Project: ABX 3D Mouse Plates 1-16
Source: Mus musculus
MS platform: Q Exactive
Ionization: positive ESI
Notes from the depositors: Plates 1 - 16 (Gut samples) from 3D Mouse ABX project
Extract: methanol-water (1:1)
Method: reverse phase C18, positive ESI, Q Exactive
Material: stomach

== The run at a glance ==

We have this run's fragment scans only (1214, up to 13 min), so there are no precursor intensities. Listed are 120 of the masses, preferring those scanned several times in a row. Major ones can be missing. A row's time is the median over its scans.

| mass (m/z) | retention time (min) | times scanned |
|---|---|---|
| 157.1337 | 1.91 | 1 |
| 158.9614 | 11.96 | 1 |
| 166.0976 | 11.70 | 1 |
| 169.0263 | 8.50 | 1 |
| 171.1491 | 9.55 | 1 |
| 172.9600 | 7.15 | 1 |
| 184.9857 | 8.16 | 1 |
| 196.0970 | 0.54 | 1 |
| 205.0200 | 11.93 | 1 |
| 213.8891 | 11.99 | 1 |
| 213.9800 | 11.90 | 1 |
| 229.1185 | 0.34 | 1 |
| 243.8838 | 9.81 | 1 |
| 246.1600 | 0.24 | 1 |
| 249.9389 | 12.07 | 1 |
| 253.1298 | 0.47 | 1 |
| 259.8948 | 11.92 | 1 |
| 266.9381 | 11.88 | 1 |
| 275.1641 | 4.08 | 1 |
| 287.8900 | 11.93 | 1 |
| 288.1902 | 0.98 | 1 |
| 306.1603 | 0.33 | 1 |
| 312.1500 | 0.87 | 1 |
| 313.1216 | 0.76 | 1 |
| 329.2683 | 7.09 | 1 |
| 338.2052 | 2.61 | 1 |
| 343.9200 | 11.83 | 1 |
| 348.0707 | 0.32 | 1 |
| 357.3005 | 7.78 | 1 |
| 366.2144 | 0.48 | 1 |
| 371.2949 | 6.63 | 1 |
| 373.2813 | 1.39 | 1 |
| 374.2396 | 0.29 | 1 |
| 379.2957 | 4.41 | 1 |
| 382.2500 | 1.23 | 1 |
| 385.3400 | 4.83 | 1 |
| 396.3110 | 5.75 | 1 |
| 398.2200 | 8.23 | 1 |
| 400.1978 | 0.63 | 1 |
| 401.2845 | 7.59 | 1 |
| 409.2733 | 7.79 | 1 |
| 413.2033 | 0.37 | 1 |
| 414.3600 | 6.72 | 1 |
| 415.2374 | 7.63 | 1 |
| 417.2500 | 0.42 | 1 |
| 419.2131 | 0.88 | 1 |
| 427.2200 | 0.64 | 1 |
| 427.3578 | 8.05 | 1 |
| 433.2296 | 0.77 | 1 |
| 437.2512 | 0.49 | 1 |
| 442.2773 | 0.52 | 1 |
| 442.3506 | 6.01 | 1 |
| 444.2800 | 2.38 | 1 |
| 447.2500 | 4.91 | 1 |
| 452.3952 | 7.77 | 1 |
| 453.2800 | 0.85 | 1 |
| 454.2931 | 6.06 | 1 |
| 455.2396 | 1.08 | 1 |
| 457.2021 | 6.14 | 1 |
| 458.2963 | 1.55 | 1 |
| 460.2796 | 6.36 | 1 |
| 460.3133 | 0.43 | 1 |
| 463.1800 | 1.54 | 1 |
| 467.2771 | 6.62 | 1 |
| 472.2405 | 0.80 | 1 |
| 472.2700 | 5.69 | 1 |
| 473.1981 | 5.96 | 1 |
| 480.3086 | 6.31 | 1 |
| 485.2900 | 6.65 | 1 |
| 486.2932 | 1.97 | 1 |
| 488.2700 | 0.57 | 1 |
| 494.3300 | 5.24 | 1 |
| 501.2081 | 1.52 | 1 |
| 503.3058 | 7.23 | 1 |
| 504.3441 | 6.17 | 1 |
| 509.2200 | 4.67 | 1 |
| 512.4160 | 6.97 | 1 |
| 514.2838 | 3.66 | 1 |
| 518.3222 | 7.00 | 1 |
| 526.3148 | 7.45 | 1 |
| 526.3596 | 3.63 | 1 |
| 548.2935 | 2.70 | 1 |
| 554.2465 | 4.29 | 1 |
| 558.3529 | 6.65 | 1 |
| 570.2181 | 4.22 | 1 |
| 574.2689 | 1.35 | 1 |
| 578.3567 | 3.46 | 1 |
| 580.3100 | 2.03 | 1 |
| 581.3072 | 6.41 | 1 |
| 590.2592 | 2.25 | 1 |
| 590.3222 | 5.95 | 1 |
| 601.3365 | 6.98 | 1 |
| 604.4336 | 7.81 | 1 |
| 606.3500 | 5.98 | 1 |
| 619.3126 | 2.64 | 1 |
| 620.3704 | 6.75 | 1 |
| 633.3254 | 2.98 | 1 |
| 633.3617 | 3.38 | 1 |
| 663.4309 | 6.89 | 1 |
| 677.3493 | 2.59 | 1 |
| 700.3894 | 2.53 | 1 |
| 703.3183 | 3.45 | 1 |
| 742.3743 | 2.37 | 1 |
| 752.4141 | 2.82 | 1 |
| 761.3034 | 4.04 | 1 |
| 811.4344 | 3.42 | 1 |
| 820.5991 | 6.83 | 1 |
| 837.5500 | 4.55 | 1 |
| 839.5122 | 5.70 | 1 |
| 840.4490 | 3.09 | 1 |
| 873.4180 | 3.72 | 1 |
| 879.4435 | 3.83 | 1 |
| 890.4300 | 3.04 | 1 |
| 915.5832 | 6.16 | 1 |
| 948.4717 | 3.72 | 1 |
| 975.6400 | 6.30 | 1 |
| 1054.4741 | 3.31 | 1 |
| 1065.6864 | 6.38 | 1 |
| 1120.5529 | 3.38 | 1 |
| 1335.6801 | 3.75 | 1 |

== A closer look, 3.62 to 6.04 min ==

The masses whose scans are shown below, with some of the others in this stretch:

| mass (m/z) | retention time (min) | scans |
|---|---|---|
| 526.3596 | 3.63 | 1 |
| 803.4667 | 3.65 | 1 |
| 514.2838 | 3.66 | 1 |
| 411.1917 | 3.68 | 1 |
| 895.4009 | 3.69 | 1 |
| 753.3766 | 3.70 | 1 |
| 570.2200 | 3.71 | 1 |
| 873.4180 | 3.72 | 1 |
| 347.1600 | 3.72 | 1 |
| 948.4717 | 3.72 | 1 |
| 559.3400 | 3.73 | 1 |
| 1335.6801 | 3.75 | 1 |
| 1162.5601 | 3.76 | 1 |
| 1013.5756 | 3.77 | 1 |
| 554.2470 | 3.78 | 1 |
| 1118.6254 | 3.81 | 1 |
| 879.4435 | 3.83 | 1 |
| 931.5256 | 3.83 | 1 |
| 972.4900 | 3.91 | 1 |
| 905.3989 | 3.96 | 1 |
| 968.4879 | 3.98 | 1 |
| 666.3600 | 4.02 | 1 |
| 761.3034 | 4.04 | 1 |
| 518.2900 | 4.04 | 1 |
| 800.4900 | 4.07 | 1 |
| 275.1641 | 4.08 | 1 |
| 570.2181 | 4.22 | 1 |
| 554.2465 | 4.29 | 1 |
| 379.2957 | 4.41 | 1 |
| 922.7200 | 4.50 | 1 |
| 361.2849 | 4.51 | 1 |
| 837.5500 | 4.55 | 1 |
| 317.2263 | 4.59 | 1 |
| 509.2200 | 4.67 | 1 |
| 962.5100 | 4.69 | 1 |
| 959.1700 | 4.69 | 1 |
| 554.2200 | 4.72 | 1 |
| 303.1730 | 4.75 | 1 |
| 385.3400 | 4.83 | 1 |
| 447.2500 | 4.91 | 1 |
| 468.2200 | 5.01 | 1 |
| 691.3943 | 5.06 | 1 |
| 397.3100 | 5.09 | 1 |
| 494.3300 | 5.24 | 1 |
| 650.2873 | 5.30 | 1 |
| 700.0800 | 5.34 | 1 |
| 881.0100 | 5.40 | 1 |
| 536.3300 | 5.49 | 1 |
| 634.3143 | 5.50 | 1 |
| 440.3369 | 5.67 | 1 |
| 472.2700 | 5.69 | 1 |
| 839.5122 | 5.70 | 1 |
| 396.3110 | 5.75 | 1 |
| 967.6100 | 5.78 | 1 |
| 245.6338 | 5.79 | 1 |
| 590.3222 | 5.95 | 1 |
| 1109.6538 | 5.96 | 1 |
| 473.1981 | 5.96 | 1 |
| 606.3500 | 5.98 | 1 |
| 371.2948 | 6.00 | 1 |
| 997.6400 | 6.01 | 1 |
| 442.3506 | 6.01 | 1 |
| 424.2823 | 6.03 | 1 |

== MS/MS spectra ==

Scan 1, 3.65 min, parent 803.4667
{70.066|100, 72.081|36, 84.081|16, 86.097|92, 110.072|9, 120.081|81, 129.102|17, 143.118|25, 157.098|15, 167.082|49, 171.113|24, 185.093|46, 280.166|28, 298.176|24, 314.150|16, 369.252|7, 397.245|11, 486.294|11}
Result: Ion formula probably C39H63N8O10+.

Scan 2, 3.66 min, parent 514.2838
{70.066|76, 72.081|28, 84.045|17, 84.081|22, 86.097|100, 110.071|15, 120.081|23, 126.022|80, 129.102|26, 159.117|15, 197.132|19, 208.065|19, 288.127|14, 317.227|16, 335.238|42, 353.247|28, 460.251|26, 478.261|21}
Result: Ion C26H44NO7S+, likely [M+H]+ of C26H43NO7S; structure open.
Chance of each structure for C26H43NO7S [M+H]+:
7-oxo-taurodeoxycholate, CC(CCC(=O)NCCS(=O)(=O)O)C1CCC2C3C(=O)CC4CC(O)CCC4(C)C3CC(O)C12C (18%)
CC(CCC(=O)NCCS(=O)(=O)O)C1CCC2C3C(=O)C(O)C4CC(O)CCC4(C)C3CCC12C (in silico) (4%)
CC(CCC(=O)NCCS(=O)(=O)O)C1CC(O)C2=C3CCC4CC(O)CCC4(C)C3CC(O)C21C (in silico) (3%)
something else (75%)

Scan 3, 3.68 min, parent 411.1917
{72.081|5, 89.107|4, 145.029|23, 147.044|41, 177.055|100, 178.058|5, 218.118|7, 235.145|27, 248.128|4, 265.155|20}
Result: Assigned product ions: 235.145 C13H19N2O2+, 177.055 C10H9O3+, 147.044 C9H7O2+, 145.029 C9H5O2+. Likely COc1cc(C=CC(=O)NCCCCNC(=O)C=Cc2ccc(O)cc2)ccc1O (C23H26N2O5, [M+H]+).
Chance of each structure for C23H26N2O5 [M+H]+:
COc1cc(C=CC(=O)NCCCCNC(=O)C=Cc2ccc(O)cc2)ccc1O (73%)
Coumaroyl feruloylputrescine, COc1cc(C=CC(=O)N(CCCCN)C(=O)C=Cc2ccc(O)cc2)ccc1O (4%)
something else (23%)

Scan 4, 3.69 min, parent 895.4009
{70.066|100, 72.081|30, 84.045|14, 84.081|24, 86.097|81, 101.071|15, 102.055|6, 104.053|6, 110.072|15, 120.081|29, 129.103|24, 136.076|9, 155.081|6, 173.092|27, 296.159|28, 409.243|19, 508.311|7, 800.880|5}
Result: Small ions: 173.092 C7H13N2O3+, 120.081 C8H10N+, 86.097 C5H12N+, 72.081 C4H10N+, 70.066 C4H8N+. Formula: undetermined. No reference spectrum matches.

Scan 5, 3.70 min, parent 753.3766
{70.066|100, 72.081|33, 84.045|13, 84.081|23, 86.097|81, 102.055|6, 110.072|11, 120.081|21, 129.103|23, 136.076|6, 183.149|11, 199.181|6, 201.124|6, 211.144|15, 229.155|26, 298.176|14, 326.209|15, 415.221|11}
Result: Ion formula probably C33H53N8O12+. This spectrum alone may not be enough to confirm it.

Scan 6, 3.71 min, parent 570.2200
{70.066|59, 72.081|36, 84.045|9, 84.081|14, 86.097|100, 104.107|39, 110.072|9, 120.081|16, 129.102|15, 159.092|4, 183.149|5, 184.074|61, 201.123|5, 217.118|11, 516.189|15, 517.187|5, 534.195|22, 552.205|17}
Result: Precursor loses 3 H2O to 516.189. Small ions: 120.081 C8H10N+, 104.107 C5H14NO+, 86.097 C5H12N+, 72.081 C4H10N+, 70.066 C4H8N+. Formula candidates: C27H32N5O9+ 0.08. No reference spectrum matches.

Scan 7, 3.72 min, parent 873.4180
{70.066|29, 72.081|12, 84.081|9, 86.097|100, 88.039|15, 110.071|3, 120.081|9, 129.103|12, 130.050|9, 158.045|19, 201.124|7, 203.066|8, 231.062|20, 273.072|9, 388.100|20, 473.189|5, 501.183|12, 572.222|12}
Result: Small ions: 158.045 C6H8NO4+, 88.039 C3H6NO2+, 86.097 C5H12N+, 72.081 C4H10N+, 70.066 C4H8N+. Formula: undetermined. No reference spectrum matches.

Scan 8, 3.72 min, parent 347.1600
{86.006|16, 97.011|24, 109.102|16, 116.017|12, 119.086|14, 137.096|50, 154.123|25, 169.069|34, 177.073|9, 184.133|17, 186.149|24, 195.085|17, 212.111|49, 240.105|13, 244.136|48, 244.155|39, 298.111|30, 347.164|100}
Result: Small ions: 154.123 C9H16NO+, 137.096 C9H13O+, 119.086 C9H11+, 109.102 C8H13+. Formula: undetermined. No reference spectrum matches.

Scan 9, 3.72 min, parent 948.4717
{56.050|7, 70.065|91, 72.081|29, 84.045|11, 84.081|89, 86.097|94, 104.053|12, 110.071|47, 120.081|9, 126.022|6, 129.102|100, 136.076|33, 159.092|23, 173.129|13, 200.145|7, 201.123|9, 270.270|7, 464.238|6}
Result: Small ions: 136.076 C8H10NO+, 110.071 C5H8N3+, 86.097 C5H12N+, 84.081 C5H10N+, 70.065 C4H8N+. Formula: undetermined. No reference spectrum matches.

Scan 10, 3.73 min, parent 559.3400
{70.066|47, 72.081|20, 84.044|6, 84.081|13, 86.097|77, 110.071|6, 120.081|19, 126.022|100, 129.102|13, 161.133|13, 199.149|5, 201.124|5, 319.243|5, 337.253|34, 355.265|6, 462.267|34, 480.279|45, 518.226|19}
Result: Small ions: 161.133 C12H17+, 120.081 C8H10N+, 86.097 C5H12N+, 72.081 C4H10N+, 70.066 C4H8N+. Formula: undetermined. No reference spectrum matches.

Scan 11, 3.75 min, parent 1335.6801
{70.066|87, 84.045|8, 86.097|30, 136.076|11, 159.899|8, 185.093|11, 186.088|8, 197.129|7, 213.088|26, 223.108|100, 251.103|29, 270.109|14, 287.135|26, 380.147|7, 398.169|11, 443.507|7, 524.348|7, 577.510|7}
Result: Ion formula probably C62H96N12NaO19+.
Chance of each structure for C62H96N12O19 [M+Na]+:
Portoamide C, CC=C1NC(=O)C(CO)NC(=O)C(C(C)CC)NC(=O)C2CCCN2C(=O)C2CCCN2C(=O)CNC(=O)C(CCC(N)=O)NC(=O)C(O)C(CC(O)CC(O)C(O)CC(C)C)NC(=O)C2CCCN2C(=O)C(CCc2ccc(OC)cc2)NC(=O)C(C(C)O)NC1=O (29%)
something else (71%)

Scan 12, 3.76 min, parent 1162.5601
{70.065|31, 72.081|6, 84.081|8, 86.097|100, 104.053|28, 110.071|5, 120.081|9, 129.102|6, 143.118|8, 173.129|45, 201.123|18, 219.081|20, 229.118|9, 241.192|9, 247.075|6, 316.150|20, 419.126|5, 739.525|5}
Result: Small ions: 173.129 C8H17N2O2+, 120.081 C8H10N+, 86.097 C5H12N+, 84.081 C5H10N+, 70.065 C4H8N+. Formula: undetermined. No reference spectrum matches.

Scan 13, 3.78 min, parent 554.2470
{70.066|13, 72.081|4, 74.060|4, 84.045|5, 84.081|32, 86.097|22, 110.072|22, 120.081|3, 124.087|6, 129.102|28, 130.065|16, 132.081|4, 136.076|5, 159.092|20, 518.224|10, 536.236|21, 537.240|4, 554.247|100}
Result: Precursor loses H2O to 536.236. Small ions: 159.092 C10H11N2+, 130.065 C9H8N+, 110.072 C5H8N3+, 86.097 C5H12N+, 84.081 C5H10N+. Formula candidates: C27H37N3NaO8+ 0.24. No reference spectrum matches.

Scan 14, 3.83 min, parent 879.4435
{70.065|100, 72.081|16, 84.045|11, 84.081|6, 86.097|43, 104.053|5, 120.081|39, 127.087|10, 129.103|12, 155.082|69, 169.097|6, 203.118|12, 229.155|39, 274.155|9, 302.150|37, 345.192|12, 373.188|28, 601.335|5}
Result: Small ions: 155.082 C7H11N2O2+, 120.081 C8H10N+, 86.097 C5H12N+, 72.081 C4H10N+, 70.065 C4H8N+. Formula: undetermined. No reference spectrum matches.

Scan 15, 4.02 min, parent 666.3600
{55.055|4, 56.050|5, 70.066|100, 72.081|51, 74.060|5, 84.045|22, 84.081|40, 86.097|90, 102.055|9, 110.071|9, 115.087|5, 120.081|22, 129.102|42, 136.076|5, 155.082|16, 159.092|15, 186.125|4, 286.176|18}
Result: Small ions: 86.097 C5H12N+, 84.081 C5H10N+, 84.045 C4H6NO+, 72.081 C4H10N+, 70.066 C4H8N+. Formula candidates: C33H52N3O11+ 0.19. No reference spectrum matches.

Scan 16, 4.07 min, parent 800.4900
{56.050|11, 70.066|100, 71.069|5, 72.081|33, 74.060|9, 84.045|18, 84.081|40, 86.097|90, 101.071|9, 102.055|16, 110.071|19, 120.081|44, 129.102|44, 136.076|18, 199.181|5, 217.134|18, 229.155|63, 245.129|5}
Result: Small ions: 120.081 C8H10N+, 86.097 C5H12N+, 84.081 C5H10N+, 72.081 C4H10N+, 70.066 C4H8N+. Formula: undetermined. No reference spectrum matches.

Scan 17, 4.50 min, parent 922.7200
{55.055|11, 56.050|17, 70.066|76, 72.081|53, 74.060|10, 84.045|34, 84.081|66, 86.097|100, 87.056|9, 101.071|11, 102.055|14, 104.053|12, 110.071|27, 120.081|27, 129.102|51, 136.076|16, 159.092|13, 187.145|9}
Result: Small ions: 86.097 C5H12N+, 84.081 C5H10N+, 84.045 C4H6NO+, 72.081 C4H10N+, 70.066 C4H8N+. Formula: undetermined. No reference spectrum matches.

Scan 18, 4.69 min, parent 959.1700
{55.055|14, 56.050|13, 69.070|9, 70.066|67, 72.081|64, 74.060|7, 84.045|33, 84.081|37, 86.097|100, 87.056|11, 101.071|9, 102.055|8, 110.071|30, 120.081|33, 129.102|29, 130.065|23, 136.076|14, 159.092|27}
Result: Small ions: 120.081 C8H10N+, 86.097 C5H12N+, 84.081 C5H10N+, 72.081 C4H10N+, 70.066 C4H8N+. Formula: undetermined. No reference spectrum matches.

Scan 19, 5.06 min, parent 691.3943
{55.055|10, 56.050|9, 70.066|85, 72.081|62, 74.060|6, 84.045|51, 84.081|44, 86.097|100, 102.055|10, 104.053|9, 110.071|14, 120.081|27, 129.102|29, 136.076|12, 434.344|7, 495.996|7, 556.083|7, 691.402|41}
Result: Small ions: 86.097 C5H12N+, 84.081 C5H10N+, 84.045 C4H6NO+, 72.081 C4H10N+, 70.066 C4H8N+. Formula: undetermined. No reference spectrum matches.

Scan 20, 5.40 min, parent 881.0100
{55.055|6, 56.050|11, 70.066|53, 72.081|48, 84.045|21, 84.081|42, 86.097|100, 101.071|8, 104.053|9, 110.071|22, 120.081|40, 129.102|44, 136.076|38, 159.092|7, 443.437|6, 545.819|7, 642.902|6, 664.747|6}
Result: Small ions: 120.081 C8H10N+, 86.097 C5H12N+, 84.081 C5H10N+, 72.081 C4H10N+, 70.066 C4H8N+. Formula: undetermined. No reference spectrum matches.

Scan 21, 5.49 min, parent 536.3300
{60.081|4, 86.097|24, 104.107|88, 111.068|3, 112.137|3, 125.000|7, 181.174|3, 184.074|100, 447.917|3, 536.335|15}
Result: Small ions: 104.107 C5H14NO+, 86.097 C5H12N+. Formula: undetermined. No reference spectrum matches.

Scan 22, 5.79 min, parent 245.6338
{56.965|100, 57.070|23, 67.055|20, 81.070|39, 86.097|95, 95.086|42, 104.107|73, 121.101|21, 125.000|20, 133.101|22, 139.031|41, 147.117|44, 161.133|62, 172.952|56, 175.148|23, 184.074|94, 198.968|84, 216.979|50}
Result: Formula: undetermined. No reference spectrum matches.

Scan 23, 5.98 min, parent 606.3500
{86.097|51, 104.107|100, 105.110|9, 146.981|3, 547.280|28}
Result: A weak lead: LPC 23:5, C31H54NO7P, [M+Na]+.

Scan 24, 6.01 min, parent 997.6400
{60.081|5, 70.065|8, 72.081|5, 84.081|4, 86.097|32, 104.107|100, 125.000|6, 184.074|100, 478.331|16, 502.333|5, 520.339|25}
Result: Small ions: 104.107 C5H14NO+, 86.097 C5H12N+, 70.065 C4H8N+. Formula: undetermined. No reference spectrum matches.

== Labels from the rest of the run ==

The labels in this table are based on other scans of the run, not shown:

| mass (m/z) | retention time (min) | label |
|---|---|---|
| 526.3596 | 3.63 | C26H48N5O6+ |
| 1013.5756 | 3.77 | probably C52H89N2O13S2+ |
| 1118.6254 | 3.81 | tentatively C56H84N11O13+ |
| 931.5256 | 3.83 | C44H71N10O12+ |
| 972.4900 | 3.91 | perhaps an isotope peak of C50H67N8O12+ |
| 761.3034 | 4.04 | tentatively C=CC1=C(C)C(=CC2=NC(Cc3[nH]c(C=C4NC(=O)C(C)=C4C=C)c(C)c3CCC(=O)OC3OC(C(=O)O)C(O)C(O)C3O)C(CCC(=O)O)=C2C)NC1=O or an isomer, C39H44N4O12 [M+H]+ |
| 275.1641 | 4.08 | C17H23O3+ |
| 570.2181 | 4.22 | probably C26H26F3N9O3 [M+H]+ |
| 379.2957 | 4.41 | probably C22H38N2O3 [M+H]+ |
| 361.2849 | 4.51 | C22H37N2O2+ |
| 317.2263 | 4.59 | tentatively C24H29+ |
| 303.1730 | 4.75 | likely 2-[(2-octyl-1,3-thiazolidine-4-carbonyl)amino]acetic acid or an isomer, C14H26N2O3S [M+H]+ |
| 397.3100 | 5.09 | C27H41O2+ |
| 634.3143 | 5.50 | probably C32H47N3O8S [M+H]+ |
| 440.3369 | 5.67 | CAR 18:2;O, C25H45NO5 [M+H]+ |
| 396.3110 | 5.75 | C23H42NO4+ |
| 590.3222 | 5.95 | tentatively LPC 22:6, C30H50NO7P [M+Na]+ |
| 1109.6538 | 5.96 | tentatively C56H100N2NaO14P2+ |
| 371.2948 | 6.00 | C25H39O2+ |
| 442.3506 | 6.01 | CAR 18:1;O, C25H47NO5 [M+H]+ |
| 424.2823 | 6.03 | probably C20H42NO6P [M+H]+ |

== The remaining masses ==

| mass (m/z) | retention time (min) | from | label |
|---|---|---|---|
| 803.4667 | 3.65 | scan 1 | tentatively C39H63N8O10+ |
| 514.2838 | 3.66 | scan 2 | probably C26H43NO7S [M+H]+ |
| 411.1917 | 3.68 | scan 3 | likely COc1cc(C=CC(=O)NCCCCNC(=O)C=Cc2ccc(O)cc2)ccc1O, C23H26N2O5 [M+H]+ |
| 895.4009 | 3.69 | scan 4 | unassigned |
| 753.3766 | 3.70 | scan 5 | tentatively C33H53N8O12+ |
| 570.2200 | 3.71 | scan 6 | unassigned |
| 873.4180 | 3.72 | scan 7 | unassigned |
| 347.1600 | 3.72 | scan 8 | unassigned |
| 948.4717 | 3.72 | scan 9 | unassigned |
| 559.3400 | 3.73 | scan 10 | unassigned |
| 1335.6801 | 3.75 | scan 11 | tentatively C62H96N12NaO19+ |
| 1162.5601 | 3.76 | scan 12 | unassigned |
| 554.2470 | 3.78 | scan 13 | unassigned |
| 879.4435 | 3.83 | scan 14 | unassigned |
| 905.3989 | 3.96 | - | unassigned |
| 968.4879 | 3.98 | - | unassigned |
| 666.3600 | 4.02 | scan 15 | unassigned |
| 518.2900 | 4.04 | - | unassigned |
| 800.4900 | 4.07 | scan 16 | unassigned |
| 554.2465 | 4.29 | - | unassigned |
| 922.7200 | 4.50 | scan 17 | unassigned |
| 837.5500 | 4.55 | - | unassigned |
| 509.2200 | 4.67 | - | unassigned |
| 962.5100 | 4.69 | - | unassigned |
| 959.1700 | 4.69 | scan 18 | unassigned |
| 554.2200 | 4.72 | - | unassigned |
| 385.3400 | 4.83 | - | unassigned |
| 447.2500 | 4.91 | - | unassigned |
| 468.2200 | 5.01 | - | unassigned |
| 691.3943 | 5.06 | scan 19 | unassigned |
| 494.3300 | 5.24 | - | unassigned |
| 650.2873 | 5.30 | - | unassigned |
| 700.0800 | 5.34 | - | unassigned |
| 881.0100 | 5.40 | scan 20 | unassigned |
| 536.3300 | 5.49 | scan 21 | unassigned |
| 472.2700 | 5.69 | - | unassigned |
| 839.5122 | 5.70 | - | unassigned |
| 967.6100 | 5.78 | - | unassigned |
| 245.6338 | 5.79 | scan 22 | unassigned |
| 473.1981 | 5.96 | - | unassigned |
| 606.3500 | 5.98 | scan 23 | tentatively LPC 23:5, C31H54NO7P [M+Na]+ |
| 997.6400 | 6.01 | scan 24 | unassigned |